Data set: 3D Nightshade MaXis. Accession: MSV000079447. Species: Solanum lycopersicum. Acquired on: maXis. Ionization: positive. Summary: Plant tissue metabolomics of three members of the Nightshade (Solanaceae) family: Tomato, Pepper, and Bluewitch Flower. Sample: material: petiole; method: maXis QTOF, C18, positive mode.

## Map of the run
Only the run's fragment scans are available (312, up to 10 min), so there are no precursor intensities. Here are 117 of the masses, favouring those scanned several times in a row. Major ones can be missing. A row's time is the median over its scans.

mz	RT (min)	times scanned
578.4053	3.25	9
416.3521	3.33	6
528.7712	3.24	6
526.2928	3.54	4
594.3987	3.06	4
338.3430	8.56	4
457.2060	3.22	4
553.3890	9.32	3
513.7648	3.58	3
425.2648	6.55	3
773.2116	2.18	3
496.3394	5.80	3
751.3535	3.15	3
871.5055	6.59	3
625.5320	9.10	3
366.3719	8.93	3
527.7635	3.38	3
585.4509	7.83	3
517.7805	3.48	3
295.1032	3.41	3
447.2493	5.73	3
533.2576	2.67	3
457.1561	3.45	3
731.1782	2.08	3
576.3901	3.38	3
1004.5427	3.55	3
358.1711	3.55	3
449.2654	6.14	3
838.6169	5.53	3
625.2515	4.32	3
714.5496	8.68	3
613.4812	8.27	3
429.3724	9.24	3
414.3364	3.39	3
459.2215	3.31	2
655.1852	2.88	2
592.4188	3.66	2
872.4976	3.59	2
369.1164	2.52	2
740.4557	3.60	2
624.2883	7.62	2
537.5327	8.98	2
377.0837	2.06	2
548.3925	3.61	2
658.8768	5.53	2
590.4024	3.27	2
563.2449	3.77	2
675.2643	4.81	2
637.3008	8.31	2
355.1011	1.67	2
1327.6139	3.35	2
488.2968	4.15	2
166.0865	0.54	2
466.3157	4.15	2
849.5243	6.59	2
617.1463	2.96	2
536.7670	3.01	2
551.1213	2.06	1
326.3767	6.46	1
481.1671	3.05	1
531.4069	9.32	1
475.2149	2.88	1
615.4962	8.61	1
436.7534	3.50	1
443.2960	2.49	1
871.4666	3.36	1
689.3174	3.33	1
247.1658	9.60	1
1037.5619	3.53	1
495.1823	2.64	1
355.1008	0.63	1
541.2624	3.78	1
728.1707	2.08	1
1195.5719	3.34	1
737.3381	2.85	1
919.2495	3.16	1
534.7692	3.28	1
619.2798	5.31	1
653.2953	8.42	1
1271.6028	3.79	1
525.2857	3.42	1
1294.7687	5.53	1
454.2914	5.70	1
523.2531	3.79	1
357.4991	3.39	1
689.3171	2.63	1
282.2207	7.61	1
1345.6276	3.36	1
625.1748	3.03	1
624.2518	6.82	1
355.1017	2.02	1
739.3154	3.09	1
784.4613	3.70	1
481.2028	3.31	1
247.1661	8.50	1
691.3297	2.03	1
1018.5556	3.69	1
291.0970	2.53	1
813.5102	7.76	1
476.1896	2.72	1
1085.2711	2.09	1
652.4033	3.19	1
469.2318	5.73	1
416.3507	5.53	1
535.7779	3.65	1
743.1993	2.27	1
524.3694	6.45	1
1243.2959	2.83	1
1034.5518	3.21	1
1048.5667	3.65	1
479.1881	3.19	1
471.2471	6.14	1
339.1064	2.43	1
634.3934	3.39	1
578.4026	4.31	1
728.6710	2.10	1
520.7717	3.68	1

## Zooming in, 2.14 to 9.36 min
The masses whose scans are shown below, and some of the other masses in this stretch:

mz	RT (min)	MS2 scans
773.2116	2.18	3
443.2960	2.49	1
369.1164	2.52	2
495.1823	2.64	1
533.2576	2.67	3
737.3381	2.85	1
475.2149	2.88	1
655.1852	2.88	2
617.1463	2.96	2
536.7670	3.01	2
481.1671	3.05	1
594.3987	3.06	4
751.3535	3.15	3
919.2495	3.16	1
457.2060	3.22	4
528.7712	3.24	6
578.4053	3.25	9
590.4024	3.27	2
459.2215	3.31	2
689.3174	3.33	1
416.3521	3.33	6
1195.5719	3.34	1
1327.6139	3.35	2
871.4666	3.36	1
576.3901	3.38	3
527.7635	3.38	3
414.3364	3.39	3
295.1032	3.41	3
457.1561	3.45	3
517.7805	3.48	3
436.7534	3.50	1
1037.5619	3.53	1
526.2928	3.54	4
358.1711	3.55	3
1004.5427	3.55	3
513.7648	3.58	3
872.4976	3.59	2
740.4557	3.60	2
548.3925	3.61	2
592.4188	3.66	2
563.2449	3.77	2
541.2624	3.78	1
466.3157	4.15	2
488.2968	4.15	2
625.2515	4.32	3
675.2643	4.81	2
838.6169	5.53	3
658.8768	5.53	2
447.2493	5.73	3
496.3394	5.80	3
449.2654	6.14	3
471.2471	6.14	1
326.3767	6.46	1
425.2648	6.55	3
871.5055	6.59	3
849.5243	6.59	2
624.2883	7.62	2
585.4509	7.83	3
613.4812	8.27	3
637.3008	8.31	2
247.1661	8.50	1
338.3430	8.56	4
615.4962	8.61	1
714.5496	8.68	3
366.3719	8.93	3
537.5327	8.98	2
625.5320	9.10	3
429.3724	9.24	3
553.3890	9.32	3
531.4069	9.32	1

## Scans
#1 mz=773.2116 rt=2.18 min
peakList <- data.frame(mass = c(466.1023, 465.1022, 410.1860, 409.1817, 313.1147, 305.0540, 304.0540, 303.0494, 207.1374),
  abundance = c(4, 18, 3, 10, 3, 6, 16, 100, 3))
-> Tentatively CC1OC(OCC2OC(Oc3cc(O)c4c(=O)c(OC5OC(CO)C(O)C(O)C5O)c(-c5ccc(O)c(O)c5)oc4c3)C(O)C(O)C2O)C(O)C(O)C1O or a related isomer (C33H40O21, [M+H]+). Confidence 0.53. Likely class: Flavonoids.
Peak formulas, by exact mass:
303.0494 = C15H11O7+
409.1817 = C28H25O3+
465.1022 = C21H21O12+

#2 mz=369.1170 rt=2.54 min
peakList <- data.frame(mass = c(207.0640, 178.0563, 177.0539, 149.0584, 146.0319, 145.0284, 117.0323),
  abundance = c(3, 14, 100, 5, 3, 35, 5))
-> Tentatively 3-O-Feruloylquinic acid, COc1cc(C=CC(=O)OC2CC(O)(C(=O)O)CC(O)C2O)ccc1O (C17H20O9, [M+H]+). Confidence 0.68. Likely class: Organooxygen compounds.
Peak formulas, by exact mass:
145.0284 = C9H5O2+
177.0539 = C10H9O3+ (C7H12O6 lost)
Possible structures for C17H20O9 [M+H]+ (probability):
3-O-Feruloylquinic acid, COc1cc(C=CC(=O)OC2CC(O)(C(=O)O)CC(O)C2O)ccc1O, p=68%
COc1ccc(C=CC(=O)OC2CC(O)(C(=O)O)CC(O)C2O)cc1O, p=8%
4-Feruloylquinic acid, COc1cc(C=CC(=O)OC2C(O)CC(O)(C(=O)O)CC2O)ccc1O, p=4%
not listed, p=20%

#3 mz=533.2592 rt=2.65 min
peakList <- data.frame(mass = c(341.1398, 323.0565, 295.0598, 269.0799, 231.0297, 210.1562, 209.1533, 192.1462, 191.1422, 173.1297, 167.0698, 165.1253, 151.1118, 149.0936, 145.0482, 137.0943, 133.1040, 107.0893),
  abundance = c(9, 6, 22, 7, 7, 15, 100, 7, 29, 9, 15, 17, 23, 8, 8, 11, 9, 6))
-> Ion C25H41O12+, likely [M+H]+ of C25H40O12; structure open. Confidence 0.83. Likely class: Fatty Acyls. A better scan would help confirm this.
Peak formulas, by exact mass:
151.1118 = C10H15O+
167.0698 = C9H11O3+
191.1422 = C13H19O+
209.1533 = C13H21O2+
231.0297 = C12H7O5+
269.0799 = C16H13O4+

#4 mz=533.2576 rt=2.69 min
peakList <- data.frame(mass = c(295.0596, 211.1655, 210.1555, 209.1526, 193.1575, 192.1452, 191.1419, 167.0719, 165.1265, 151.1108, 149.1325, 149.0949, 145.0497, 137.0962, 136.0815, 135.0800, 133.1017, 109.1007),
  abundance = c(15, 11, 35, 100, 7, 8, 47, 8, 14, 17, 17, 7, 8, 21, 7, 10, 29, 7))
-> Ion C25H41O12+, likely [M+H]+ of C25H40O12; structure open. Confidence 0.86. Likely class: Fatty Acyls.
Peak formulas, by exact mass:
109.1007 = C8H13+
133.1017 = C10H13+
135.0800 = C9H11O+
137.0962 = C9H13O+
145.0497 = C6H9O4+
149.1325 = C11H17+
151.1108 = C10H15O+
165.1265 = C11H17O+
191.1419 = C13H19O+
193.1575 = C13H21O+
209.1526 = C13H21O2+

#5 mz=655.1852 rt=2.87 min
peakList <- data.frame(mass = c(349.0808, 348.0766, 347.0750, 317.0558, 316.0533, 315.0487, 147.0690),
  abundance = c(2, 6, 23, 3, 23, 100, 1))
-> The ion is C29H35O17+. Confidence 1.00. Likely class: Flavonoids.
Peak formulas, by exact mass:
315.0487 = C16H11O7+
347.0750 = C17H15O8+

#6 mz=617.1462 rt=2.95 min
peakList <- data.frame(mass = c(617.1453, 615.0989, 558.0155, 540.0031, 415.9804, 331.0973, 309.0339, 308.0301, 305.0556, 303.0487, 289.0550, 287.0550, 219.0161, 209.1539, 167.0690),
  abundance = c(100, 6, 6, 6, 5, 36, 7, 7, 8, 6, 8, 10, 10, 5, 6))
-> [M+Na]+ of C27H30O15; probably kaempferol-3-O-rutinoside, CC1OC(OCC2OC(Oc3c(-c4ccc(O)cc4)oc4cc(O)cc(O)c4c3=O)C(O)C(O)C2O)C(O)C(O)C1O or a near isomer. Confidence 0.75. Likely class: Flavonoids.
Peak formulas, by exact mass:
209.1539 = C13H21O2+
287.0550 = C15H11O6+
289.0550 = C11H13O9+
331.0973 = C21H15O4+
617.1453 = C27H30NaO15+ (precursor)
Possible structures for C27H30O15 [M+Na]+ (probability):
kaempferol-3-O-rutinoside, CC1OC(OCC2OC(Oc3c(-c4ccc(O)cc4)oc4cc(O)cc(O)c4c3=O)C(O)C(O)C2O)C(O)C(O)C1O, p=34%
Veronicastroside, CC1OC(OC2C(Oc3cc(O)c4c(=O)cc(-c5ccc(O)c(O)c5)oc4c3)OC(CO)C(O)C2O)C(O)C(O)C1O, p=7%
Kaempferol-7-O-neohesperidoside, CC1OC(OC2C(Oc3c(-c4ccc(O)cc4)oc4cc(O)cc(O)c4c3=O)OC(CO)C(O)C2O)C(O)C(O)C1O, p=6%
CC1OC(OC2C(Oc3c(-c4ccc(O)c(O)c4)oc4cccc(O)c4c3=O)OC(CO)C(O)C2O)C(O)C(O)C1O, p=4%
not listed, p=49%

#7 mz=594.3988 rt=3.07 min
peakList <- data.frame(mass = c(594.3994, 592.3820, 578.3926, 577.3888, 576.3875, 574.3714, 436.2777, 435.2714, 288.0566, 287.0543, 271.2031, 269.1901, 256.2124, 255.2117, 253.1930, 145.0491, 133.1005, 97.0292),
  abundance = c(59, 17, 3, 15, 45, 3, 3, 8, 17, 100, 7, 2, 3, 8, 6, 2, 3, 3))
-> Best ion formula, uncertain: C33H56NO8+. Confidence 0.85. Likely class: Steroids and steroid derivatives.
Peak formulas, by exact mass:
255.2117 = C19H27+
287.0543 = C15H11O6+
435.2714 = C25H39O6+ (C8H17NO2 lost)
576.3875 = C33H54NO7+ (H2O lost)
594.3994 = C33H56NO8+ (precursor)

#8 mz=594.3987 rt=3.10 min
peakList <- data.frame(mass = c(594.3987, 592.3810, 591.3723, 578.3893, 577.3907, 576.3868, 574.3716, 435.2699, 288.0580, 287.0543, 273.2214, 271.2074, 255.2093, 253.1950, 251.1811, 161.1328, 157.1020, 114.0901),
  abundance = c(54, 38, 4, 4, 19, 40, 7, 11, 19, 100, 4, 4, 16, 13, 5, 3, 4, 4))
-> Best ion formula, uncertain: C33H56NO8+. Confidence 0.85. Likely class: Steroids and steroid derivatives.
Peak formulas, by exact mass:
253.1950 = C19H25+
255.2093 = C19H27+
273.2214 = C19H29O+
287.0543 = C15H11O6+
576.3868 = C33H54NO7+ (H2O lost)
594.3987 = C33H56NO8+ (precursor)

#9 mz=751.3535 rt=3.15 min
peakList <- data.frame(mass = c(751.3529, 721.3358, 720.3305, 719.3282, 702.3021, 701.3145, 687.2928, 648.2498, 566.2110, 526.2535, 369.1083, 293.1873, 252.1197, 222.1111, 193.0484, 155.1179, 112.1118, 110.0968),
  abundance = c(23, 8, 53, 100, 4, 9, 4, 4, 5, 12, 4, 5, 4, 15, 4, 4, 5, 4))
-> Precursor loses CH4O to 719.3282. By mass alone: 112.1118 C7H14N+. No formula scored well. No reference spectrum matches.

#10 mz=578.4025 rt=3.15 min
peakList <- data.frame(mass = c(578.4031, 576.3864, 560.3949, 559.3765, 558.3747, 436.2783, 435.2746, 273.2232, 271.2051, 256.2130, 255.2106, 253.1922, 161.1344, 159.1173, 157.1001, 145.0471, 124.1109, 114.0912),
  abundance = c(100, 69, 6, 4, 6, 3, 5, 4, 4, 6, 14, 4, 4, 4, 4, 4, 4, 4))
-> The ion is C33H56NO7+.

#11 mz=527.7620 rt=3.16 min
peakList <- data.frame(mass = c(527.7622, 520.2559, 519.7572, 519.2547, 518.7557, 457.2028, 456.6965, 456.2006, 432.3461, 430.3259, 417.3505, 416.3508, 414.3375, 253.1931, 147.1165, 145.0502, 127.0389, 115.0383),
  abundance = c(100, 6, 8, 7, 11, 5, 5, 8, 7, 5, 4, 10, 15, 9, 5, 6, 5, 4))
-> By mass alone: 147.1165 C11H15+, 115.0383 C5H7O3+. No formula scored well. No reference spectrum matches.

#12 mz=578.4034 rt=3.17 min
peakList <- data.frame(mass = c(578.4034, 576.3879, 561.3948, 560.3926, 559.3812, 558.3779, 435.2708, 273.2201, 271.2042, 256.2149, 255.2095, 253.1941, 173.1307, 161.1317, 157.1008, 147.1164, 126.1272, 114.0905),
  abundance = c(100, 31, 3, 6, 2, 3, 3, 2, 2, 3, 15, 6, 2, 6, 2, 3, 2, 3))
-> Ion C33H56NO7+, likely [M+H]+ of C33H55NO7; structure open. Confidence 0.88. Likely class: Steroids and steroid derivatives.
Peak formulas, by exact mass:
114.0905 = C6H12NO+
126.1272 = C8H16N+
147.1164 = C11H15+
157.1008 = C12H13+
161.1317 = C12H17+
253.1941 = C19H25+
255.2095 = C19H27+
271.2042 = C19H27O+
273.2201 = C19H29O+
560.3926 = C33H54NO6+ (H2O lost)
578.4034 = C33H56NO7+ (precursor)
Possible structures for C33H55NO7 [M+H]+ (probability):
CC1CCC2(NC1)OC1CC3C4CCC5CC(OC6OC(CO)C(O)C(O)C6O)CCC5(C)C4CCC3(C)C1C2C, p=47%
Capsicastrine, CC1CCC(C(C)C2C(O)CC3C4CC=C5CC(OC6OC(CO)C(O)C(O)C6O)CCC5(C)C4CCC32C)NC1, p=19%
not listed, p=34%

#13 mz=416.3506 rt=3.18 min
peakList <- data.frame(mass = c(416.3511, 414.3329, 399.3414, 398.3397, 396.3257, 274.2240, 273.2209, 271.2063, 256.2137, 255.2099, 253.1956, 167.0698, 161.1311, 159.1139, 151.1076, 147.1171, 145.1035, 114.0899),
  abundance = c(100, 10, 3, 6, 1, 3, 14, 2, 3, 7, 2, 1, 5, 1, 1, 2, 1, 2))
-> Tentatively Tomatidine, CC1CCC2(NC1)OC1CC3C4CCC5CC(O)CCC5(C)C4CCC3(C)C1C2C or a related isomer (C27H45NO2, [M+H]+). Confidence 0.52. Likely class: Steroids and steroid derivatives. A better scan would help confirm this.
Peak formulas, by exact mass:
147.1171 = C11H15+
255.2099 = C19H27+ (C8H19NO2 lost)
271.2063 = C19H27O+ (C8H19NO lost)
273.2209 = C19H29O+ (C8H17NO lost)
398.3397 = C27H44NO+ (H2O lost)
416.3511 = C27H46NO2+ (precursor)
Possible structures for C27H45NO2 [M+H]+ (probability):
Tomatidine, CC1CCC2(NC1)OC1CC3C4CCC5CC(O)CCC5(C)C4CCC3(C)C1C2C, p=30%
CC1=C(CCC(C)CN)OC2CC3C4CCC5CC(O)CCC5(C)C4CCC3(C)C12, p=4%
not listed, p=66%

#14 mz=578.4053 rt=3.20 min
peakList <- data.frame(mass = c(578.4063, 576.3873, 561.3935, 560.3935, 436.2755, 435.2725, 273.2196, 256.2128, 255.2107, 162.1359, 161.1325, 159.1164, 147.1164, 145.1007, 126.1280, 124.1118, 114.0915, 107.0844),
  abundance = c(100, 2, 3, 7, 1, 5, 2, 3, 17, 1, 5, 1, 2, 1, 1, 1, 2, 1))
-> [M+H]+ of C33H55NO7; probably CC1CCC2(NC1)OC1CC3C4CCC5CC(OC6OC(CO)C(O)C(O)C6O)CCC5(C)C4CCC3(C)C1C2C or a near isomer. Confidence 0.71. Likely class: Steroids and steroid derivatives.
Peak formulas, by exact mass:
114.0915 = C6H12NO+
126.1280 = C8H16N+
145.1007 = C11H13+
147.1164 = C11H15+
159.1164 = C12H15+
161.1325 = C12H17+
255.2107 = C19H27+
273.2196 = C19H29O+
435.2725 = C25H39O6+ (C8H17NO lost)
560.3935 = C33H54NO6+ (H2O lost)
578.4063 = C33H56NO7+ (precursor)

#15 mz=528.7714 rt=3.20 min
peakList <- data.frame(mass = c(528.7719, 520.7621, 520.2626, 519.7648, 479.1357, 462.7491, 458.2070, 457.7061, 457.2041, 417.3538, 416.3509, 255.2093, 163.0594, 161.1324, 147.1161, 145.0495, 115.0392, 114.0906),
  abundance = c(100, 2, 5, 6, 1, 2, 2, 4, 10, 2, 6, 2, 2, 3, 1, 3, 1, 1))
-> By mass alone: 161.1324 C12H17+, 147.1161 C11H15+, 115.0392 C5H7O3+. No formula scored well. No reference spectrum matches.

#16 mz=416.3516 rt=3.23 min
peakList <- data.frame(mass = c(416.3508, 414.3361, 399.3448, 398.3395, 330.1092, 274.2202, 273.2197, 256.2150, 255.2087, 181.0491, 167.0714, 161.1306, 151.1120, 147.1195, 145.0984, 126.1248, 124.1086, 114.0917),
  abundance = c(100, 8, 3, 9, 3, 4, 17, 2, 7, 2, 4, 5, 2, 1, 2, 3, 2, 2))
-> The ion is C27H46NO2+. A better scan would help confirm this.

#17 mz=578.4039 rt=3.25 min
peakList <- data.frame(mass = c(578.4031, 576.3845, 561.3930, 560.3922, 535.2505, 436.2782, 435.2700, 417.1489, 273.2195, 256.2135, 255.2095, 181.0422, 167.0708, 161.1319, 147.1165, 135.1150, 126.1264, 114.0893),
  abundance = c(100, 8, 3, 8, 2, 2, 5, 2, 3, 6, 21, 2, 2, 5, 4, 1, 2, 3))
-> Tentatively CC1CCC2(NC1)OC1CC3C4CCC5CC(OC6OC(CO)C(O)C(O)C6O)CCC5(C)C4CCC3(C)C1C2C or a related isomer (C33H55NO7, [M+H]+). Confidence 0.51. Likely class: Steroids and steroid derivatives. A better scan would help confirm this.
Peak formulas, by exact mass:
147.1165 = C11H15+
161.1319 = C12H17+
167.0708 = C9H11O3+
255.2095 = C19H27+
560.3922 = C33H54NO6+ (H2O lost)
578.4031 = C33H56NO7+ (precursor)

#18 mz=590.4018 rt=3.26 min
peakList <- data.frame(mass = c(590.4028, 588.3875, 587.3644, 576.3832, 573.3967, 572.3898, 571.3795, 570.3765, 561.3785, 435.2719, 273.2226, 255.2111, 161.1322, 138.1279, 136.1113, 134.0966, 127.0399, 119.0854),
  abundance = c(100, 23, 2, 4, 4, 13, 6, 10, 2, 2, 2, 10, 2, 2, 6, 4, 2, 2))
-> Precursor loses H2O to 572.3898. Ranked ion formulas (unconfirmed): C32H57NNaO7+, score 0.51. Top candidate: [M+Na]+ of C32H57NO7. Under C32H57NNaO7+: assigned ions: 576.3832 C31H55NNaO7+, 572.3898 C32H55NNaO6+, 561.3785 C31H54NaO7+, 273.2226 C19H29O+, 255.2111 C19H27+, 161.1322 C12H17+, 138.1279 C9H16N+, 136.1113 C9H14N+, 134.0966 C9H12N+, 119.0854 C9H11+. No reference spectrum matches.

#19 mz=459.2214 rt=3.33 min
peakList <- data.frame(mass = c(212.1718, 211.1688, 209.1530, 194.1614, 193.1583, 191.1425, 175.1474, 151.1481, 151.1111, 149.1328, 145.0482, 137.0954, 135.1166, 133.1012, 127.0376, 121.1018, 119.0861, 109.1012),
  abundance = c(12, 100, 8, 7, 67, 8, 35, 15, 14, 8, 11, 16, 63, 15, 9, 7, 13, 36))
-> Tentatively CC1=CC(=O)CC(C)(C)C1CCC(C)OC1OC(COC(=O)CC(=O)O)C(O)C(O)C1O or a related isomer (C22H34O10, [M+H]+). Confidence 0.67. Likely class: Fatty Acyls.
Peak formulas, by exact mass:
109.1012 = C8H13+
119.0861 = C9H11+
121.1018 = C9H13+
133.1012 = C10H13+
135.1166 = C10H15+
137.0954 = C9H13O+
149.1328 = C11H17+
151.1111 = C10H15O+
151.1481 = C11H19+
175.1474 = C13H19+
191.1425 = C13H19O+
193.1583 = C13H21O+
209.1530 = C13H21O2+
211.1688 = C13H23O2+

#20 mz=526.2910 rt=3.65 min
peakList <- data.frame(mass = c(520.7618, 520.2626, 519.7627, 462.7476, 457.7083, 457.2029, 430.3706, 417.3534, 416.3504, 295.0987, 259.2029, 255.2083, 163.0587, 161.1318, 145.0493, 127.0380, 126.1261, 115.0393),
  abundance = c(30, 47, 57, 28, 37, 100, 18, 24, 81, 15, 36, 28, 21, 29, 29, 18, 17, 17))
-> By mass alone: 161.1318 C12H17+, 115.0393 C5H7O3+. No formula scored well. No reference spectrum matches.

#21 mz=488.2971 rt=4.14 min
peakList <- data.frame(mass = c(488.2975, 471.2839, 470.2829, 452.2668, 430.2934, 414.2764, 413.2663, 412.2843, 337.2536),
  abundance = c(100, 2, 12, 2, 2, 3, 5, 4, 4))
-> Tentatively glycocholic acid, CC(CCC(=O)NCC(=O)O)C1CCC2C3C(O)CC4CC(O)CCC4(C)C3CC(O)C12C (C26H43NO6, [M+Na]+). Confidence 0.58. Likely class: Steroids and steroid derivatives.
Peak formulas, by exact mass:
337.2536 = C24H33O+
413.2663 = C24H38NaO4+ (C2H5NO2 lost)
488.2975 = C26H43NNaO6+ (precursor)
Possible structures for C26H43NO6 [M+Na]+ (probability):
glycocholic acid, CC(CCC(=O)NCC(=O)O)C1CCC2C3C(O)CC4CC(O)CCC4(C)C3CC(O)C12C, p=58%
CC(CCC(=O)NCC(=O)O)C1CCC2C3CC(O)C4CC(O)CCC4(C)C3CC(O)C12C, p=4%
not listed, p=38%

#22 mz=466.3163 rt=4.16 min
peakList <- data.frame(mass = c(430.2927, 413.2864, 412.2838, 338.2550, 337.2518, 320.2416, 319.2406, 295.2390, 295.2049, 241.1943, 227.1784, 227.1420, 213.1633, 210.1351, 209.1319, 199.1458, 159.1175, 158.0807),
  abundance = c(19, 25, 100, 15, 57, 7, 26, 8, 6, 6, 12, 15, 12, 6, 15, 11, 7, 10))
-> Elutes with scan 21, and the two masses fit one molecule, C26H43NO6, as [M+Na]+ there and [M+H]+ here. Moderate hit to glycocholic acid, CC(CCC(=O)NCC(=O)O)C1CCC2C3C(O)CC4CC(O)CCC4(C)C3CC(O)C12C; C26H43NO6 as [M+H]+. The formula is firmer than the structure. Compound class: Lipids and lipid-like molecules > Steroids and steroid derivatives.
Peak formulas, by exact mass:
158.0807 = C7H12NO3+
159.1175 = C12H15+
209.1319 = C16H17+
213.1633 = C16H21+
227.1420 = C16H19O+
227.1784 = C17H23+
241.1943 = C18H25+
319.2406 = C24H31+
337.2518 = C24H33O+
412.2838 = C26H38NO3+ (3 H2O lost)
430.2927 = C26H40NO4+ (2 H2O lost)

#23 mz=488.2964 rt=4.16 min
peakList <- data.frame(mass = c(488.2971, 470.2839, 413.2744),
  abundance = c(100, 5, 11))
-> Tentatively glycocholic acid, CC(CCC(=O)NCC(=O)O)C1CCC2C3C(O)CC4CC(O)CCC4(C)C3CC(O)C12C (C26H43NO6, [M+Na]+). Confidence 0.58. Likely class: Steroids and steroid derivatives. A better scan would help confirm this.
Possible structures for C26H43NO6 [M+Na]+ (probability):
glycocholic acid, CC(CCC(=O)NCC(=O)O)C1CCC2C3C(O)CC4CC(O)CCC4(C)C3CC(O)C12C, p=58%
CC(CCC(=O)NCC(=O)O)C1CCC2C3(O)CCC4CC(O)CCC4(C)C3CC(O)C12C, p=3%
not listed, p=39%

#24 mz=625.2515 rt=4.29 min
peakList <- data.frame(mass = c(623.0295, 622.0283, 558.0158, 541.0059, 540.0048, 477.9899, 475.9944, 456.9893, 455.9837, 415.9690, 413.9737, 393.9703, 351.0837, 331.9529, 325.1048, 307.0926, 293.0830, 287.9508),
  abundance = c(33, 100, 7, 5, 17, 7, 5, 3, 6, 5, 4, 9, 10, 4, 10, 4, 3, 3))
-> The ion is C36H37N2O8+. Some main peaks are unassigned, so the spectrum may be mixed.

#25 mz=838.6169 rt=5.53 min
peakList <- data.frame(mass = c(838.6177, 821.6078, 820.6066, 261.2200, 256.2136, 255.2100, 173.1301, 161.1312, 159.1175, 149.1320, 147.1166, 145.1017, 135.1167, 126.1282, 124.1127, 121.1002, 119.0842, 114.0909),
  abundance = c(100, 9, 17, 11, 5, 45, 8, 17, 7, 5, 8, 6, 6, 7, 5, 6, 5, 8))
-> Best ion formula, uncertain: C51H84NO8+. Confidence 0.53.
Peak formulas, by exact mass:
114.0909 = C6H12NO+
121.1002 = C9H13+
124.1127 = C8H14N+
126.1282 = C8H16N+
135.1167 = C10H15+
145.1017 = C11H13+
147.1166 = C11H15+
149.1320 = C11H17+
159.1175 = C12H15+
255.2100 = C19H27+
261.2200 = C18H29O+
820.6066 = C51H82NO7+ (H2O lost)
838.6177 = C51H84NO8+ (precursor)
Possible structures for C51H83NO8 [M+H]+ (probability):
CCC=CCC=CCC=CCCCCCCCC(=O)OCC1OC(OC2CCC3(C)C(CCC4C3CCC3(C)C4CC4OC5(CCC(C)CN5)C(C)C43)C2)C(O)C(O)C1O (in silico), p=12%
not listed, p=88%

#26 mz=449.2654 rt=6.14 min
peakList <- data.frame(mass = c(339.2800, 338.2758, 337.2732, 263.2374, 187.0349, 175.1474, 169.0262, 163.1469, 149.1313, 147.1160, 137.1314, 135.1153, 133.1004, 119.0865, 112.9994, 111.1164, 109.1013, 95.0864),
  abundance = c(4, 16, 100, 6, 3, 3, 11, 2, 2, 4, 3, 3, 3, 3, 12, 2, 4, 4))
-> Tentatively CCCCCC=CCC=CCCCCCCCC(=O)OCC(O)COP(=O)(O)OC or a related isomer (C22H41O7P, [M+H]+). Confidence 0.60. Likely class: Glycerophospholipids.
Peak formulas, by exact mass:
95.0864 = C7H11+
112.9994 = CH6O4P+
147.1160 = C11H15+
169.0262 = C4H10O5P+
263.2374 = C18H31O+ (C4H11O6P lost)
337.2732 = C21H37O3+ (CH5O4P lost)

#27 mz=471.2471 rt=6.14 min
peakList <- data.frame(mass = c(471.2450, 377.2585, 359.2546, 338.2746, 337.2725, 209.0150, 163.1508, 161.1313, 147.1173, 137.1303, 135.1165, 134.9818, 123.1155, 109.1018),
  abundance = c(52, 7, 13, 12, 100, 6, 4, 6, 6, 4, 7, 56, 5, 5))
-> Elutes with scan 26, and the two masses fit one molecule, C22H41O7P, as [M+H]+ there and [M+Na]+ here. Tentatively CCCCCC=CCC=CCCCCCCCC(=O)OCC(O)COP(=O)(O)OC or a related isomer (C22H41O7P, [M+Na]+). Confidence 0.55. Likely class: Glycerophospholipids.
Peak formulas, by exact mass:
109.1018 = C8H13+
134.9818 = CH5NaO4P+
135.1165 = C10H15+
147.1173 = C11H15+
359.2546 = C21H36NaO3+ (CH5O4P lost)
471.2450 = C22H41NaO7P+ (precursor)

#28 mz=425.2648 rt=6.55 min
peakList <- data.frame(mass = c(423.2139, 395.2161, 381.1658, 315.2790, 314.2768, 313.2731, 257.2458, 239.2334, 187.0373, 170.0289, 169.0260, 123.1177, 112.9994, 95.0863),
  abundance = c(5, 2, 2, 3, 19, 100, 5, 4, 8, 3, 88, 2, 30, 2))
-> Tentatively CCCCCCCCCCCCCCCC(=O)OCC(O)COP(=O)(O)OC or a related isomer (C20H41O7P, [M+H]+). Confidence 0.62. Likely class: Glycerophospholipids.
Peak formulas, by exact mass:
112.9994 = CH6O4P+
169.0260 = C4H10O5P+
187.0373 = C4H12O6P+
313.2731 = C19H37O3+ (CH5O4P lost)

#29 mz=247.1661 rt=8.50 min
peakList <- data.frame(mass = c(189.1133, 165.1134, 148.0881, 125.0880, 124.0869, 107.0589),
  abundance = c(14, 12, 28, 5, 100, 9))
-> Best ion formula, uncertain: C12H19N6+. Confidence 0.74.
Peak formulas, by exact mass:
124.0869 = C6H10N3+ (C6H9N3 lost)
165.1134 = C8H13N4+ (C4H6N2 lost)
189.1133 = C10H13N4+ (C2H6N2 lost)

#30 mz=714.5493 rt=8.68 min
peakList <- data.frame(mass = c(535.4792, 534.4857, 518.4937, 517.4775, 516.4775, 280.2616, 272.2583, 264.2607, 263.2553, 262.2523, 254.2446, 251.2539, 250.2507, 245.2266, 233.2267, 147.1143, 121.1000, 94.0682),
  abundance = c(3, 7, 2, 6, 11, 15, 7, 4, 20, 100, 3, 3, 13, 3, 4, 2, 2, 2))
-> A weak lead: HexCer 34:2;O3, C40H75NO9, [M+H]+. Confidence 0.52.
Peak formulas, by exact mass:
262.2523 = C18H32N+
272.2583 = C16H34NO2+
516.4775 = C34H62NO2+ (C6H14O7 lost)
517.4775 = C38H61+
534.4857 = C34H64NO3+ (C6H12O6 lost)

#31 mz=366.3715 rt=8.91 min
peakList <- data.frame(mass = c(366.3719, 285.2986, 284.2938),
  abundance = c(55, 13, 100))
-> Tentatively N-cyclohexyloctadecanamide, CCCCCCCCCCCCCCCCCC(=O)NC1CCCCC1 or a related isomer (C24H47NO, [M+H]+). Confidence 0.66.
Peak formulas, by exact mass:
284.2938 = C18H38NO+ (C6H10 lost)
366.3719 = C24H48NO+ (precursor)

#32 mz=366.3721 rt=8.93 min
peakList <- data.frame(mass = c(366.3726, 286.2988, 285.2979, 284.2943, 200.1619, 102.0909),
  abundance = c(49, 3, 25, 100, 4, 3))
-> [M+H]+ of C24H47NO; probably N-cyclohexyloctadecanamide, CCCCCCCCCCCCCCCCCC(=O)NC1CCCCC1 or a near isomer. Confidence 0.77. Likely class: Fatty Acyls.
Peak formulas, by exact mass:
284.2943 = C18H38NO+ (C6H10 lost)
366.3726 = C24H48NO+ (precursor)

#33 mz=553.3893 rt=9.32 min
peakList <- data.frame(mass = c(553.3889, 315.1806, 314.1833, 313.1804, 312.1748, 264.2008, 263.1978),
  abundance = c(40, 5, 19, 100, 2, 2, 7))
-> Ion C30H58NaO5S+, likely [M+Na]+ of C30H58O5S; structure open. Confidence 0.71.
Peak formulas, by exact mass:
263.1978 = C15H28NaO2+
313.1804 = C15H30NaO3S+
553.3889 = C30H58NaO5S+ (precursor)
Possible structures for C30H58O5S [M+Na]+ (probability):
Didodecyl 3,3'-sulphinylbispropionate, CCCCCCCCCCCCOC(=O)CC[S+]([O-])CCC(=O)OCCCCCCCCCCCC, p=37%
not listed, p=63%

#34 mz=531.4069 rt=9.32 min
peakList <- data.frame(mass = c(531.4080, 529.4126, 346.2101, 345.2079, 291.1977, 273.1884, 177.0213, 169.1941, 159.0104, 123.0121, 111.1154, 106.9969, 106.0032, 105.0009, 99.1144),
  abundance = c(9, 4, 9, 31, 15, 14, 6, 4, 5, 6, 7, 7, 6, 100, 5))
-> Appears at about the same time as scan 33, and together they fit one molecule, C30H58O5S, as [M+Na]+ there and [M+H]+ here. [M+H]+ of C30H58O5S; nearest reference CCCCCCCCCCCCOC(=O)CCSCCC(=O)OCCCCCCC(O)CCCCC, or a close isomer. Branching and double-bond position are not determined by this spectrum. Class: Organic acids and derivatives / Carboxylic acids and derivatives.
Peak formulas, by exact mass:
105.0009 = C3H5O2S+
159.0104 = C6H7O3S+
169.1941 = C12H25+
177.0213 = C6H9O4S+
273.1884 = C15H29O2S+
291.1977 = C15H31O3S+
345.2079 = C18H33O4S+ (C12H26O lost)
531.4080 = C30H59O5S+ (precursor)

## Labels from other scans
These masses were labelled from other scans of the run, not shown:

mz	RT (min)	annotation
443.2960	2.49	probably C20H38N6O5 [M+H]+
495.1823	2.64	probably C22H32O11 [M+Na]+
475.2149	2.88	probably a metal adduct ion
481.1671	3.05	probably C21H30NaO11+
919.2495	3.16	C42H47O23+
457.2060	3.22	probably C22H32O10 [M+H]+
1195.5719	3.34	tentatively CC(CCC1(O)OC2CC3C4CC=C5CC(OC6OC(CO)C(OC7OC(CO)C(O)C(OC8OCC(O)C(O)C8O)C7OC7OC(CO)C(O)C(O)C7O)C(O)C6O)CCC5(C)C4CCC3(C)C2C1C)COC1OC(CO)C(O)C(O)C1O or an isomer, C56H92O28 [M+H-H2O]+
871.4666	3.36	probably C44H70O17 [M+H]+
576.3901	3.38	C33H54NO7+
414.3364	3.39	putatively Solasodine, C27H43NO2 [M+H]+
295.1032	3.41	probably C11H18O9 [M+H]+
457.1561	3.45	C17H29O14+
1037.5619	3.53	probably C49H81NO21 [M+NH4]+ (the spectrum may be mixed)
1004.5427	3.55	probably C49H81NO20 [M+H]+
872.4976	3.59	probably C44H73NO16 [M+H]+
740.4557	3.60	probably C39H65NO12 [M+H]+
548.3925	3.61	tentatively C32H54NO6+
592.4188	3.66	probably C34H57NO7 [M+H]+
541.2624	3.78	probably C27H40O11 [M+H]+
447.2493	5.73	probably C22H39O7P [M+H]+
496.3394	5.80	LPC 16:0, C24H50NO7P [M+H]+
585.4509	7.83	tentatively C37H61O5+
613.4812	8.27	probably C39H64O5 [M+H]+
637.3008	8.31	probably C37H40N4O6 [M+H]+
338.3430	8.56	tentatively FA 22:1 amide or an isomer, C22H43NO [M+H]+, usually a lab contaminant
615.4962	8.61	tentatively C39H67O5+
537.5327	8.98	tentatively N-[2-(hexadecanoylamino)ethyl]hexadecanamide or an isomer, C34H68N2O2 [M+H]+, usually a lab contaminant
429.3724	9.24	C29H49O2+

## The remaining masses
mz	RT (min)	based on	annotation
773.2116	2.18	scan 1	tentatively CC1OC(OCC2OC(Oc3cc(O)c4c(=O)c(OC5OC(CO)C(O)C(O)C5O)c(-c5ccc(O)c(O)c5)oc4c3)C(O)C(O)C2O)C(O)C(O)C1O or an isomer, C33H40O21 [M+H]+
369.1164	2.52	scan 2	tentatively 3-O-Feruloylquinic acid, C17H20O9 [M+H]+
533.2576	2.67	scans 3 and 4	probably C25H40O12 [M+H]+
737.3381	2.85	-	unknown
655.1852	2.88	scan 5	C29H35O17+
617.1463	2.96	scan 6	likely kaempferol-3-O-rutinoside or an isomer, C27H30O15 [M+Na]+
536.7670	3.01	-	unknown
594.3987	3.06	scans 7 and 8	tentatively C33H56NO8+
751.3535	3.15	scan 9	unknown
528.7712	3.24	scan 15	unknown
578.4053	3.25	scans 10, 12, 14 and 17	likely CC1CCC2(NC1)OC1CC3C4CCC5CC(OC6OC(CO)C(O)C(O)C6O)CCC5(C)C4CCC3(C)C1C2C or an isomer, C33H55NO7 [M+H]+
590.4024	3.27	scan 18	unknown
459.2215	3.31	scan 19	tentatively CC1=CC(=O)CC(C)(C)C1CCC(C)OC1OC(COC(=O)CC(=O)O)C(O)C(O)C1O or an isomer, C22H34O10 [M+H]+
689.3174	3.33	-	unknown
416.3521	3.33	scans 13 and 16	tentatively Tomatidine or an isomer, C27H45NO2 [M+H]+
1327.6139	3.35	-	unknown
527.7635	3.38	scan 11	unknown
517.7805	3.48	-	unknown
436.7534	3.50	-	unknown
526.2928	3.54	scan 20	unknown
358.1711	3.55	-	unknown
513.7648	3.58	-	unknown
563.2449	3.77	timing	probably [M+Na]+ of the molecule that gives 541.2624 (C27H40O11)
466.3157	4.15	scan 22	tentatively glycocholic acid or an isomer, C26H43NO6 [M+H]+
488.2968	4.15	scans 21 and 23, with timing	probably [M+Na]+ of the molecule that gives 466.3157 (tentatively glycocholic acid or an isomer)
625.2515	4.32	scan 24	probably C36H37N2O8+ (the spectrum may be mixed)
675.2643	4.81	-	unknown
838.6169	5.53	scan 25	tentatively C51H84NO8+
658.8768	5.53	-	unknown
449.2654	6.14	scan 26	tentatively CCCCCC=CCC=CCCCCCCCC(=O)OCC(O)COP(=O)(O)OC or an isomer, C22H41O7P [M+H]+
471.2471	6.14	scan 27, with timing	probably [M+Na]+ of the molecule that gives 449.2654 (tentatively CCCCCC=CCC=CCCCCCCCC(=O)OCC(O)COP(=O)(O)OC or an isomer)
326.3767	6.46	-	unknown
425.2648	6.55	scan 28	tentatively CCCCCCCCCCCCCCCC(=O)OCC(O)COP(=O)(O)OC or an isomer, C20H41O7P [M+H]+
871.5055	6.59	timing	probably [2M+Na]+ of the molecule that gives 425.2648 (tentatively CCCCCCCCCCCCCCCC(=O)OCC(O)COP(=O)(O)OC or an isomer)
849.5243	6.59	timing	probably [2M+H]+ of the molecule that gives 425.2648 (tentatively CCCCCCCCCCCCCCCC(=O)OCC(O)COP(=O)(O)OC or an isomer)
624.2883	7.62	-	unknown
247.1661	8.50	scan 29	tentatively C12H19N6+
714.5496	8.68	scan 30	tentatively HexCer 34:2;O3, C40H75NO9 [M+H]+
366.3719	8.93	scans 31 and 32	likely N-cyclohexyloctadecanamide or an isomer, C24H47NO [M+H]+, usually a lab contaminant
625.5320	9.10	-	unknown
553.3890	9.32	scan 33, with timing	probably [M+Na]+ of the molecule that gives 531.4069 (tentatively CCCCCCCCCCCCOC(=O)CCSCCC(=O)OCCCCCCC(O)CCCCC or an isomer), usually a lab contaminant
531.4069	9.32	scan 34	tentatively CCCCCCCCCCCCOC(=O)CCSCCC(=O)OCCCCCCC(O)CCCCC or an isomer, C30H58O5S [M+H]+, usually a lab contaminant

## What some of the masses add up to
- At 3.78 min, 2 masses probably come from one molecule, C27H40O11: 541.2624 [M+H]+ and 563.2449 [M+Na]+.
- At 4.15 min, 2 masses probably come from one molecule, tentatively glycocholic acid or an isomer (C26H43NO6): 466.3157 [M+H]+ and 488.2968 [M+Na]+.
- At 6.14 min, 2 masses probably come from one molecule, tentatively CCCCCC=CCC=CCCCCCCCC(=O)OCC(O)COP(=O)(O)OC or an isomer (C22H41O7P): 449.2654 [M+H]+ and 471.2471 [M+Na]+.
- At 6.55 min, 3 masses probably come from one molecule, tentatively CCCCCCCCCCCCCCCC(=O)OCC(O)COP(=O)(O)OC or an isomer (C20H41O7P): 425.2648 [M+H]+, 849.5243 [2M+H]+ and 871.5055 [2M+Na]+.
- At 9.32 min, 2 masses probably come from one molecule, tentatively CCCCCCCCCCCCOC(=O)CCSCCC(=O)OCCCCCCC(O)CCCCC or an isomer (C30H58O5S), usually a lab contaminant: 531.4069 [M+H]+ and 553.3890 [M+Na]+.